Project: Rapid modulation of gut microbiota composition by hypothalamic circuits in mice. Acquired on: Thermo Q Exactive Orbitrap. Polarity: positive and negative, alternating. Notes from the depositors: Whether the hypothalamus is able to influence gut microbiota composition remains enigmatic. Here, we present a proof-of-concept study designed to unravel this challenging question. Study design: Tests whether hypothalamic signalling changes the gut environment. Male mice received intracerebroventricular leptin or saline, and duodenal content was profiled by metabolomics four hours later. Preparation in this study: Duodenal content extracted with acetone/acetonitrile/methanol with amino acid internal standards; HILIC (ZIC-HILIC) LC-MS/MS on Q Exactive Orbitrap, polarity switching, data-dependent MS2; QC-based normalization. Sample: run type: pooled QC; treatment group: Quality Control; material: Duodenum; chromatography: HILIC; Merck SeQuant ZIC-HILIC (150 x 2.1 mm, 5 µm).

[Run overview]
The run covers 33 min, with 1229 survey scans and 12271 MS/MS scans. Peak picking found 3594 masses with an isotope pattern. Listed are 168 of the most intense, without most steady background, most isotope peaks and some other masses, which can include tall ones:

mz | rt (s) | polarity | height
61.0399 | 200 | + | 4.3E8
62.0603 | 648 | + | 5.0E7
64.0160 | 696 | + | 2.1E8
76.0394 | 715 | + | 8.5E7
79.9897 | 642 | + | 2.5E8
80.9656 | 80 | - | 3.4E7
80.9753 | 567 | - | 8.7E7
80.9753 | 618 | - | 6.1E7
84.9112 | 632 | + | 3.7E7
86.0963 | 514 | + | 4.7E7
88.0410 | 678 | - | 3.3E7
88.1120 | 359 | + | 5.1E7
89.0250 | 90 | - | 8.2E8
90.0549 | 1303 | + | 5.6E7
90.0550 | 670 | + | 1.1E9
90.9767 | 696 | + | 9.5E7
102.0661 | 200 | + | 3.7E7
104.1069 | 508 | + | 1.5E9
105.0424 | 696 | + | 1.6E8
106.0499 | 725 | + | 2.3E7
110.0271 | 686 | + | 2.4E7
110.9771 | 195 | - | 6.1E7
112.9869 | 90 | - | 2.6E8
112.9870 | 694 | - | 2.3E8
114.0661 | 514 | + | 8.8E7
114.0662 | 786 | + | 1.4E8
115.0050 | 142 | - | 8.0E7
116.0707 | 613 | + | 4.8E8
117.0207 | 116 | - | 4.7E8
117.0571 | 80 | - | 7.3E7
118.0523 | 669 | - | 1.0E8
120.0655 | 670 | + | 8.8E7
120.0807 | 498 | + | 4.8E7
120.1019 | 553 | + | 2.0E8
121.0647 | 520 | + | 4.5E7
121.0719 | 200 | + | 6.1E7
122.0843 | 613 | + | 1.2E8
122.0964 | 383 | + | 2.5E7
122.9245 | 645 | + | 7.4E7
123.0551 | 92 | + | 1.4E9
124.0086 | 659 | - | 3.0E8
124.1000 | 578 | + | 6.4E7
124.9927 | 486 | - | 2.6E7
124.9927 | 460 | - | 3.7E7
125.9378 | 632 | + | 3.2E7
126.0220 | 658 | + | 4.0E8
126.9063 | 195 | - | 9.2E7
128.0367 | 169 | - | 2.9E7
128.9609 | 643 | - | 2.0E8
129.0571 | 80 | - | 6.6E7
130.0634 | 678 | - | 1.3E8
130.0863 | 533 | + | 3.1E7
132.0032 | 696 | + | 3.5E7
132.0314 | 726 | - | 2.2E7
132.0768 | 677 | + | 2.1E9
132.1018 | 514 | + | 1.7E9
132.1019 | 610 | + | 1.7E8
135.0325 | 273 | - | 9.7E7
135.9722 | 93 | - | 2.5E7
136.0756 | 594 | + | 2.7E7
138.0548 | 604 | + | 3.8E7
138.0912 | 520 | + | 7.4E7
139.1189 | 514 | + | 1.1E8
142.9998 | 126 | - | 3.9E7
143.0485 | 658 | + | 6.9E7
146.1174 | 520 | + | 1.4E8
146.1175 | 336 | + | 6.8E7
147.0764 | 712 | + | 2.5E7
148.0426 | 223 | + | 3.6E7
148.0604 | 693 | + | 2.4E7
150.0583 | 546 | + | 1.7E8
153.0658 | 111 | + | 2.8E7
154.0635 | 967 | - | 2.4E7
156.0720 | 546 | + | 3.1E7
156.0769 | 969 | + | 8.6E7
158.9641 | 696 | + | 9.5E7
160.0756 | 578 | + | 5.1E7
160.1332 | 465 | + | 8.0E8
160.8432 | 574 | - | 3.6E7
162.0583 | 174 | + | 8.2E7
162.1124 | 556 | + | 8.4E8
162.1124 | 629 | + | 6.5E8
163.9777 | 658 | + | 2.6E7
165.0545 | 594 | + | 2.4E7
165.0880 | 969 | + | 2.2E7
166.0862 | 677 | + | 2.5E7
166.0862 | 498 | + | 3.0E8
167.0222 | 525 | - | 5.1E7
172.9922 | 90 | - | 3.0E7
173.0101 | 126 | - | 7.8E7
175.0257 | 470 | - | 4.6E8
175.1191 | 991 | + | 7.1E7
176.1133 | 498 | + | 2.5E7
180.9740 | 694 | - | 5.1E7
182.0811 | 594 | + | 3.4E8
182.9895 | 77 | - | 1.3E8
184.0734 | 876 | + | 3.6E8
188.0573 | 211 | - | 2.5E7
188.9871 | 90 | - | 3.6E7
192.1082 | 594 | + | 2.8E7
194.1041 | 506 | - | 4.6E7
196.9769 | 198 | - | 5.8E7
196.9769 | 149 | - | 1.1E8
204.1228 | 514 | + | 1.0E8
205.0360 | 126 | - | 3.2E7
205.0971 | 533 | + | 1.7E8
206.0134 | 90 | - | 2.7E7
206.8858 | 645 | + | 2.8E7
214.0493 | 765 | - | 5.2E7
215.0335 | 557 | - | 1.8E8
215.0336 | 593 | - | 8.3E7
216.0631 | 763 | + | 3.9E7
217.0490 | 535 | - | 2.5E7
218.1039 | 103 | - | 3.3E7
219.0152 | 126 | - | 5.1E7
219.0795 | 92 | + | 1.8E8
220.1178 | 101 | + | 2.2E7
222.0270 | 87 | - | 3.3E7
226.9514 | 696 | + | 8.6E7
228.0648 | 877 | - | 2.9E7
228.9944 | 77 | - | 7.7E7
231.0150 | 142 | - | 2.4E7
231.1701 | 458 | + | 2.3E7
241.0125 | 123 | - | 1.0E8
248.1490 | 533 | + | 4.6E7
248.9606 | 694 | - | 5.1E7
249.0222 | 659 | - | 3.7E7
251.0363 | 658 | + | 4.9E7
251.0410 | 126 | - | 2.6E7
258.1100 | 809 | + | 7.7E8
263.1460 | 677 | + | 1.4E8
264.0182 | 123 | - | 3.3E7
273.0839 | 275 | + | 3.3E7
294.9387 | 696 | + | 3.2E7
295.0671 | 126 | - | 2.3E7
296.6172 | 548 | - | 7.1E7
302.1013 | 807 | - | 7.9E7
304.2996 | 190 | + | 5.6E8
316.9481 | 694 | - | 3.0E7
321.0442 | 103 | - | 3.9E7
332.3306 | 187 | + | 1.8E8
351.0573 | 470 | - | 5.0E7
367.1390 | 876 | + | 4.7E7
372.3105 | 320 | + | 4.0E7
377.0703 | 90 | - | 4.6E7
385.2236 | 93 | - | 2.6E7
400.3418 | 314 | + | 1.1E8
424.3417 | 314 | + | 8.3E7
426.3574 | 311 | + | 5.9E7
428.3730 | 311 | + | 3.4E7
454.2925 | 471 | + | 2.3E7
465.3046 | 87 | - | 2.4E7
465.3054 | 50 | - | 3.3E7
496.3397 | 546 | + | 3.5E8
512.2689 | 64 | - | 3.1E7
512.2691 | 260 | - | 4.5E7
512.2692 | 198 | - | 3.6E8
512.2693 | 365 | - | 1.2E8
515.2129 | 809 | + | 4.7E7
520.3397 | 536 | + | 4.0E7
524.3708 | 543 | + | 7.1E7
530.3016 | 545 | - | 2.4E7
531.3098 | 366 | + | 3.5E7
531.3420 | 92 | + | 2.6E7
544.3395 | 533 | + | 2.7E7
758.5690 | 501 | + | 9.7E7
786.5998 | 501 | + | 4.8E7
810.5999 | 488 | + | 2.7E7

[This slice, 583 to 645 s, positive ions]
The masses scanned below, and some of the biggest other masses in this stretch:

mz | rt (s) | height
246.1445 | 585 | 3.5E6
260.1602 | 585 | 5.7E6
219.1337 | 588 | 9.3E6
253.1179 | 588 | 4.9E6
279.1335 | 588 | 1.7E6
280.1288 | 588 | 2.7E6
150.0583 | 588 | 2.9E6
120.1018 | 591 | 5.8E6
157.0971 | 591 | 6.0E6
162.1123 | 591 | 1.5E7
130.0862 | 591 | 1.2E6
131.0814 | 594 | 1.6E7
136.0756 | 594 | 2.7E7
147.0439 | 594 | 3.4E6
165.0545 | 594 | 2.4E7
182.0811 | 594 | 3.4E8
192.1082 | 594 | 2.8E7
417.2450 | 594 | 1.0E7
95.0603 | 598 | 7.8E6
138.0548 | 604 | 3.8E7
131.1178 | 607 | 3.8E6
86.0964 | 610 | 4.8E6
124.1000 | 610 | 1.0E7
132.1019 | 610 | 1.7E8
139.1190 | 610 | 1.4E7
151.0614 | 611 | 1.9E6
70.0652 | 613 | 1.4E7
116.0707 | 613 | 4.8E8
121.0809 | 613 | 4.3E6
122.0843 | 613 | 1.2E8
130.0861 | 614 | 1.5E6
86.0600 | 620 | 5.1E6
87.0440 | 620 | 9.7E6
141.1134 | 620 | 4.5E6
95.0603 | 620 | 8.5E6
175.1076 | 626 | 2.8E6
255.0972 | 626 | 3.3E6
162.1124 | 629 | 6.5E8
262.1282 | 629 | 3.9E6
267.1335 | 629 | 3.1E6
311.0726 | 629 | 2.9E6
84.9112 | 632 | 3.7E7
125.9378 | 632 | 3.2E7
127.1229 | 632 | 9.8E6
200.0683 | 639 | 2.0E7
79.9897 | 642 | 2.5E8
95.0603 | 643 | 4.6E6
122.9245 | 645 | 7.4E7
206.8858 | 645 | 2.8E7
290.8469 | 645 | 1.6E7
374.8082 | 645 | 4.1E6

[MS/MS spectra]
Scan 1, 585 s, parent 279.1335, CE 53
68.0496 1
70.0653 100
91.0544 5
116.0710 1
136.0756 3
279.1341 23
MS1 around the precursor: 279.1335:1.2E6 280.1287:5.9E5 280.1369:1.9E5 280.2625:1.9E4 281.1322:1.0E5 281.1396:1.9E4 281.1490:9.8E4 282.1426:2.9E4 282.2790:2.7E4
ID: Fragment formulas: 91.0544 C7H7+, 70.0653 C4H8N+. Likely formula C14H18N2O4 ([M+H]+, ion C14H19N2O4+). Estimated probability 0.99.
Ranked candidates for C14H18N2O4 [M+H]+: prolyltyrosine, O=C(O)C(Cc1ccc(O)cc1)NC(=O)C1CCCN1: 46%; something else: 54%

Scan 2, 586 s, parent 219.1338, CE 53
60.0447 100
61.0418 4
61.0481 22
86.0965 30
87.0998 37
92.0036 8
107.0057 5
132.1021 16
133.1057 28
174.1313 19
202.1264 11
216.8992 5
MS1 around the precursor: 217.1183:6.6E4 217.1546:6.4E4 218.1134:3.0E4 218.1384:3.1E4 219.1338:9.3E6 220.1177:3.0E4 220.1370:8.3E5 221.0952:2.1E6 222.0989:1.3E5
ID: Peaks explained: 132.1021 C6H14NO2+, 86.0965 C5H12N+, 60.0447 C2H6NO+. Likely formula C9H18N2O4 ([M+H]+, ion C9H19N2O4+). Estimated probability 1.00.
Ranked candidates for C9H18N2O4 [M+H]+: Serylleucine, CC(C)CC(NC(=O)C(N)CO)C(=O)O: 18%; something else: 82%

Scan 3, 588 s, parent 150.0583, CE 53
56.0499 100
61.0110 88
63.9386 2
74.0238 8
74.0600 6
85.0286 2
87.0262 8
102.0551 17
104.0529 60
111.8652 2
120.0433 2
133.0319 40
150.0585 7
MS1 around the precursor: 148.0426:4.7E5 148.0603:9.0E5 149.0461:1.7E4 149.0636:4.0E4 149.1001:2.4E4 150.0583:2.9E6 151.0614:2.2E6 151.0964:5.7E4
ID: Fragments: 61.0110 C2H5S+, 56.0499 C3H6N+. Level 2: Methionine | C5H11NO2S | [M+H]+ | CSCCC(N)C(=O)O

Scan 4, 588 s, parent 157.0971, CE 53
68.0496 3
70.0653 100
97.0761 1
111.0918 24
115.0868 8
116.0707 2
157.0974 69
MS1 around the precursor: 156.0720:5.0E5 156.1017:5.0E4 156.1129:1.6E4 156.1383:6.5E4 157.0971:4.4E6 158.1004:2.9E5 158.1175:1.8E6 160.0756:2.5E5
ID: Assigned product ions: 111.0918 C6H11N2+, 70.0653 C4H8N+. Likely formula C7H12N2O2 ([M+H]+, ion C7H13N2O2+). Estimated probability 0.90.
Ranked candidates for C7H12N2O2 [M+H]+: 4-Homoectoine, CC1=NCCCC(C(=O)O)N1: 18%; something else: 82%

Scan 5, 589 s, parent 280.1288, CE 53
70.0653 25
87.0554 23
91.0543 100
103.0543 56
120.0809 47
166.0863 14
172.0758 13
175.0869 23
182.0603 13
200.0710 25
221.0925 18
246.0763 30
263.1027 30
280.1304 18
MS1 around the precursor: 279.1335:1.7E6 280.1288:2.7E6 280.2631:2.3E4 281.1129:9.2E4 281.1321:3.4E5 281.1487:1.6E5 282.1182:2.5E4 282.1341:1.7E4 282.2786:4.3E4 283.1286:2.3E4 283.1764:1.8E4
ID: Assigned product ions: 103.0543 C8H7+, 91.0543 C7H7+. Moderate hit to asparaginyl-phenylalanine, NC(=O)CC(N)C(=O)NC(Cc1ccccc1)C(=O)O; C13H17N3O4 as [M+H]+. The formula is firmer than the structure.

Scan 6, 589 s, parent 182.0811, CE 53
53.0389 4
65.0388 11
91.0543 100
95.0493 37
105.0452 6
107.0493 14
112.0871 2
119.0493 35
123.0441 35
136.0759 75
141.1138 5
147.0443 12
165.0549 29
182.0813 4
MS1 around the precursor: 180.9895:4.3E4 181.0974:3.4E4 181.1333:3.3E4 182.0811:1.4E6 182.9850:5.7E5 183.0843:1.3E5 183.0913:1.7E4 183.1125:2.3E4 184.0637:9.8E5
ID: Fragment formulas: 136.0759 C8H10NO+, 95.0493 C6H7O+, 91.0543 C7H7+. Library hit: Tyrosine; C9H11NO3; [M+H]+; NC(Cc1ccc(O)cc1)C(=O)O.

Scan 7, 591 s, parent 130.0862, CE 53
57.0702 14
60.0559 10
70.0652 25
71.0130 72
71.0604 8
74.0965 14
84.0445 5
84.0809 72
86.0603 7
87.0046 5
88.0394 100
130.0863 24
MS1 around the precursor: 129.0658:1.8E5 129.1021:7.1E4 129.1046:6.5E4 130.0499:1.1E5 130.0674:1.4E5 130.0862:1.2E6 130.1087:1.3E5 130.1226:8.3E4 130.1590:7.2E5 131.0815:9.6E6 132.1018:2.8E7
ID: Peaks explained: 88.0394 C3H6NO2+, 84.0809 C5H10N+, 71.0130 C3H3O2+, 70.0652 C4H8N+. Likely formula C6H11NO2 ([M+H]+, ion C6H12NO2+). Estimated probability 0.97.
Ranked candidates for C6H11NO2 [M+H]+: Pipecolic acid, O=C(O)C1CCCCN1: 33%; 2-iminohexanoic acid, CCCCC(=N)C(=O)O: 4%; something else: 63%

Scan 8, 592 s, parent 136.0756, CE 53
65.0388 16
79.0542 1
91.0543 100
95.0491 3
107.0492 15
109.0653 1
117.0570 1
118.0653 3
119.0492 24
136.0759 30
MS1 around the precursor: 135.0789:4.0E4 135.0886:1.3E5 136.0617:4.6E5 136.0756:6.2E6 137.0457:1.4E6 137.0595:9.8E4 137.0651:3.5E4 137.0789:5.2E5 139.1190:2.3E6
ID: Appears at about the same time as scan 6, whose fragments include this mass, so it may be a piece broken off in the ion source. Without that clue: Peaks explained: 119.0492 C8H7O+, 107.0492 C7H7O+, 91.0543 C7H7+, 65.0388 C5H5+. Composition C8H10NO+; not identified further. Possibly formed in the source. Estimated probability 1.00.

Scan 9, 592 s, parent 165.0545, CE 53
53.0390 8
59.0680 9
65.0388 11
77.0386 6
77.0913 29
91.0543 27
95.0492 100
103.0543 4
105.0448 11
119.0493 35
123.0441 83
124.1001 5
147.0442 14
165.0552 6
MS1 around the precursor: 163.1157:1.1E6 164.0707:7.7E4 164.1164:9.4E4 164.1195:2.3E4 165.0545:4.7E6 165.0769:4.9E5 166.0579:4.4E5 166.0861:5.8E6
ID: Elutes with scan 6, and together they fit one molecule, C9H11NO3, as [M+H]+ there and [M+H-NH3]+ here. That would make the ion C9H9O3+.

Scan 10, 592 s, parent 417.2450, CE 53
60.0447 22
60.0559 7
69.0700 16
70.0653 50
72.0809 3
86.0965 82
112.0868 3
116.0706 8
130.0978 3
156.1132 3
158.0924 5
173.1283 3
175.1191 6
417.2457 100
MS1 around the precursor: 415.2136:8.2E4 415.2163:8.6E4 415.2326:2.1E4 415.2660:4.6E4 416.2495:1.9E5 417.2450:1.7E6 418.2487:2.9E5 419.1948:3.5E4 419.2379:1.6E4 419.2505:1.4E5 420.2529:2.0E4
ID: Assigned product ions: 86.0965 C5H12N+, 70.0653 C4H8N+, 69.0700 C5H9+, 60.0447 C2H6NO+. Likely formula C17H32N6O6 ([M+H]+, ion C17H33N6O6+). Estimated probability 0.98.

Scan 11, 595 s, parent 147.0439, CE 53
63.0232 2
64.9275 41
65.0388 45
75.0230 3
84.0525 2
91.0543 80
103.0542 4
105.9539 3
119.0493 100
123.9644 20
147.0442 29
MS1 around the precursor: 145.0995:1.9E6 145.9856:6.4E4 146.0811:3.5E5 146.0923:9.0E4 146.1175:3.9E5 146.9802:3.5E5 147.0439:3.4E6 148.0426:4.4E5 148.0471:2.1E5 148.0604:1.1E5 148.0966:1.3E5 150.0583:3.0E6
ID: Comes out with scan 6, whose fragments include this mass, so it may be a piece formed before the scan. Without that clue: Assigned product ions: 119.0493 C8H7O+, 91.0543 C7H7+. Composition C9H7O2+; not identified further. Estimated probability 1.00.

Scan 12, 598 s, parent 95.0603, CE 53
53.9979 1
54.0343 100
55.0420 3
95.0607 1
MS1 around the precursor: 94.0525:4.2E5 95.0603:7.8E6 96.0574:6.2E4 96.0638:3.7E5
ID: Composition C5H7N2+; not identified further. Estimated probability 1.00.

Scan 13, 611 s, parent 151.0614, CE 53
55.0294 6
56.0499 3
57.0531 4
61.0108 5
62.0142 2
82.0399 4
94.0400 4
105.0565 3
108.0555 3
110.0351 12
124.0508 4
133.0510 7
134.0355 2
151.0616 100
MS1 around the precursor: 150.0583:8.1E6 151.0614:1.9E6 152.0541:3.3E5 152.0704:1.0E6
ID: Mass differences fit H2O to 133.0510, HCN to 124.0508, HNCO to 108.0555, CH2O2 to 105.0565. Tentative composition C5H12NO2S+. The selected precursor is its M+1 isotope peak.

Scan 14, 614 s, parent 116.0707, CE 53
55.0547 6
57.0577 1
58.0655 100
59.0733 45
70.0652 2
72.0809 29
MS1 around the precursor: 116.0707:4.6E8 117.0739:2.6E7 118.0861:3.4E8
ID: Assigned product ions: 72.0809 C4H10N+, 58.0655 C3H8N+, 55.0547 C4H7+. Composition C5H10NO2+; not identified further. Possibly formed in the source. Estimated probability 1.00.

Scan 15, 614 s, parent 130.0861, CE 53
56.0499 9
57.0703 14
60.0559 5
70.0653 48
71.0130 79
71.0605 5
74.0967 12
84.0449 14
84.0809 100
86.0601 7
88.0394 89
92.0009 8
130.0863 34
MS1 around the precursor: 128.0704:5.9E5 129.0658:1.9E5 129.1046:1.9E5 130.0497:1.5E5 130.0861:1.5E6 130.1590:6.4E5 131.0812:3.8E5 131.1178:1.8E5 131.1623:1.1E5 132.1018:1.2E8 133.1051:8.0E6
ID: Assigned product ions: 88.0394 C3H6NO2+, 84.0809 C5H10N+, 71.0130 C3H3O2+. Composition C6H12NO2+; not identified further. Possibly formed in the source. Estimated probability 1.00.

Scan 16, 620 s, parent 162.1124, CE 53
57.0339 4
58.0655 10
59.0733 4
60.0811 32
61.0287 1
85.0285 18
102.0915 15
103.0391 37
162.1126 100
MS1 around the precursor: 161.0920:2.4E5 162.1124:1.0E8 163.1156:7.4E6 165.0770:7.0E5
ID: Assigned product ions: 103.0391 C4H7O3+, 102.0915 C5H12NO+, 85.0285 C4H5O2+, 60.0811 C3H10N+, 58.0655 C3H8N+, 57.0339 C3H5O+. Composition C7H16NO3+; not identified further. Estimated probability 1.00.

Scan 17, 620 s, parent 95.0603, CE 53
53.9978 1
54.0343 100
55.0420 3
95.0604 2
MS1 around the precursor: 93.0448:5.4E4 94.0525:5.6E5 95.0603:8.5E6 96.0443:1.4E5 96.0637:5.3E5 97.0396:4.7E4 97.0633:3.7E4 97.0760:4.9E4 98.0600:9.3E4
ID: Composition C5H7N2+; not identified further. Estimated probability 1.00.

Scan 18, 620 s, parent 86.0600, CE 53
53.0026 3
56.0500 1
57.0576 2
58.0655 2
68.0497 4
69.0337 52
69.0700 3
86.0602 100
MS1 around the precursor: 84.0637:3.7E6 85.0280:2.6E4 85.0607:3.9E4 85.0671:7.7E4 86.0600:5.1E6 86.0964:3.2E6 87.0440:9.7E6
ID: Assigned ions: 69.0337 C4H5O+, 68.0497 C4H6N+. Composition C4H8NO+; not identified further. Possibly formed in the source. Estimated probability 1.00.

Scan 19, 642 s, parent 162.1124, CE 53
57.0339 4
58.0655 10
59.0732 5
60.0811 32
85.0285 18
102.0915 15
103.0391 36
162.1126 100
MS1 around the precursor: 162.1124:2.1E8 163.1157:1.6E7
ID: Assigned product ions: 103.0391 C4H7O3+, 102.0915 C5H12NO+, 85.0285 C4H5O2+, 60.0811 C3H10N+, 58.0655 C3H8N+, 57.0339 C3H5O+. Composition C7H16NO3+; not identified further. Estimated probability 1.00.

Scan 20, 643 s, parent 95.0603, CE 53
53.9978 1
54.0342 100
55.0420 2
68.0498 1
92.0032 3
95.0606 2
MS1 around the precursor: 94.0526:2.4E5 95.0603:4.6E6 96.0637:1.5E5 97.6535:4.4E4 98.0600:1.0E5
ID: Composition C5H7N2+; not identified further. Estimated probability 1.00.

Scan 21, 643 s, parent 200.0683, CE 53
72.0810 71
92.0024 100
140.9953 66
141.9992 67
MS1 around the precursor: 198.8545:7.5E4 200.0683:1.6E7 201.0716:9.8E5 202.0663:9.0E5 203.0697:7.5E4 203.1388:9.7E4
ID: Composition C7H15KNO3+; not identified further. This ion alone may not settle the call. Estimated probability 0.98.

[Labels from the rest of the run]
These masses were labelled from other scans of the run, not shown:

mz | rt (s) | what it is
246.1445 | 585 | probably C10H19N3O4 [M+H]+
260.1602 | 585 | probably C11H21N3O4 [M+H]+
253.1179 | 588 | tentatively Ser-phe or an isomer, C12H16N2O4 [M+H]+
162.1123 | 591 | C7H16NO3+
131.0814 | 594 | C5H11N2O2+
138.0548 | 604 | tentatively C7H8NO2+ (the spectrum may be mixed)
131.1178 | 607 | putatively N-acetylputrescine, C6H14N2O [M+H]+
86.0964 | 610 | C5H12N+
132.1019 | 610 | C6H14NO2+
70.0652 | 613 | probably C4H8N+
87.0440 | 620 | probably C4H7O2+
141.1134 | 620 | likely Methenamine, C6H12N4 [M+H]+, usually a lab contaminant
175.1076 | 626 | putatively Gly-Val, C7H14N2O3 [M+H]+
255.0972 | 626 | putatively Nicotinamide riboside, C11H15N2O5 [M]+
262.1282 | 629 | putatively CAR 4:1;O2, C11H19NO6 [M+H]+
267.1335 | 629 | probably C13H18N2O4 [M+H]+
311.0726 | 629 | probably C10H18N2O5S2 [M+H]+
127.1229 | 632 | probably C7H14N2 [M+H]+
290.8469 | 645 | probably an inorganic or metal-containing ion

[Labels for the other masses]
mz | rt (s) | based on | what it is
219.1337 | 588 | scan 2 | probably C9H18N2O4 [M+H]+
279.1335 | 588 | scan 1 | probably C14H18N2O4 [M+H]+
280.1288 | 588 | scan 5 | tentatively asparaginyl-phenylalanine or an isomer, C13H17N3O4 [M+H]+
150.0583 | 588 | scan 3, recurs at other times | putatively Methionine, C5H11NO2S [M+H]+ (perhaps background, or a peak's tail)
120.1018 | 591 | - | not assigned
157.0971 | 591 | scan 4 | probably C7H12N2O2 [M+H]+
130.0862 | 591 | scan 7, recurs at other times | probably C6H11NO2 [M+H]+ (perhaps background, or a peak's tail)
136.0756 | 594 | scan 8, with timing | C8H10NO+, probably an in-source fragment of the molecule that gives 182.0811 (putatively Tyrosine)
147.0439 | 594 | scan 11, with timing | C9H7O2+, probably an in-source fragment of the molecule that gives 182.0811 (putatively Tyrosine)
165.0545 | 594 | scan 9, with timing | probably [M+H-NH3]+ of the molecule that gives 182.0811 (putatively Tyrosine)
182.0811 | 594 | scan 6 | putatively Tyrosine, C9H11NO3 [M+H]+
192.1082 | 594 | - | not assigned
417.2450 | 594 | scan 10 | probably C17H32N6O6 [M+H]+
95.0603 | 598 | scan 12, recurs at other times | C5H7N2+ (perhaps background, or a peak's tail)
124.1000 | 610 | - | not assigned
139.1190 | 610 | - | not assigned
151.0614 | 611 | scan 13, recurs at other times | perhaps an isotope peak of C5H12NO2S+ (perhaps background, or a peak's tail)
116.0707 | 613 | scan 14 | C5H10NO2+
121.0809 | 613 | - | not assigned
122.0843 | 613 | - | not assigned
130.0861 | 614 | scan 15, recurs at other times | C6H12NO2+ (perhaps background, or a peak's tail)
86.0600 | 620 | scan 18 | C4H8NO+
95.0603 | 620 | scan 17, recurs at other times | C5H7N2+ (perhaps background, or a peak's tail)
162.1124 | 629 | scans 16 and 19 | C7H16NO3+
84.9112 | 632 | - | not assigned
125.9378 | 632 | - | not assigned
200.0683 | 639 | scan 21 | probably C7H15KNO3+
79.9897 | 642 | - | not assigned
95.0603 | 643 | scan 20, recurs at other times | C5H7N2+ (perhaps background, or a peak's tail)
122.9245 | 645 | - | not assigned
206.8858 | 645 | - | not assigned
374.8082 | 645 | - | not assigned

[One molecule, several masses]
- At 594 s, 4 masses probably come from one molecule, putatively Tyrosine (C9H11NO3): 182.0811 [M+H]+, 165.0545 [M+H-NH3]+, 136.0756 fragment and 147.0439 fragment.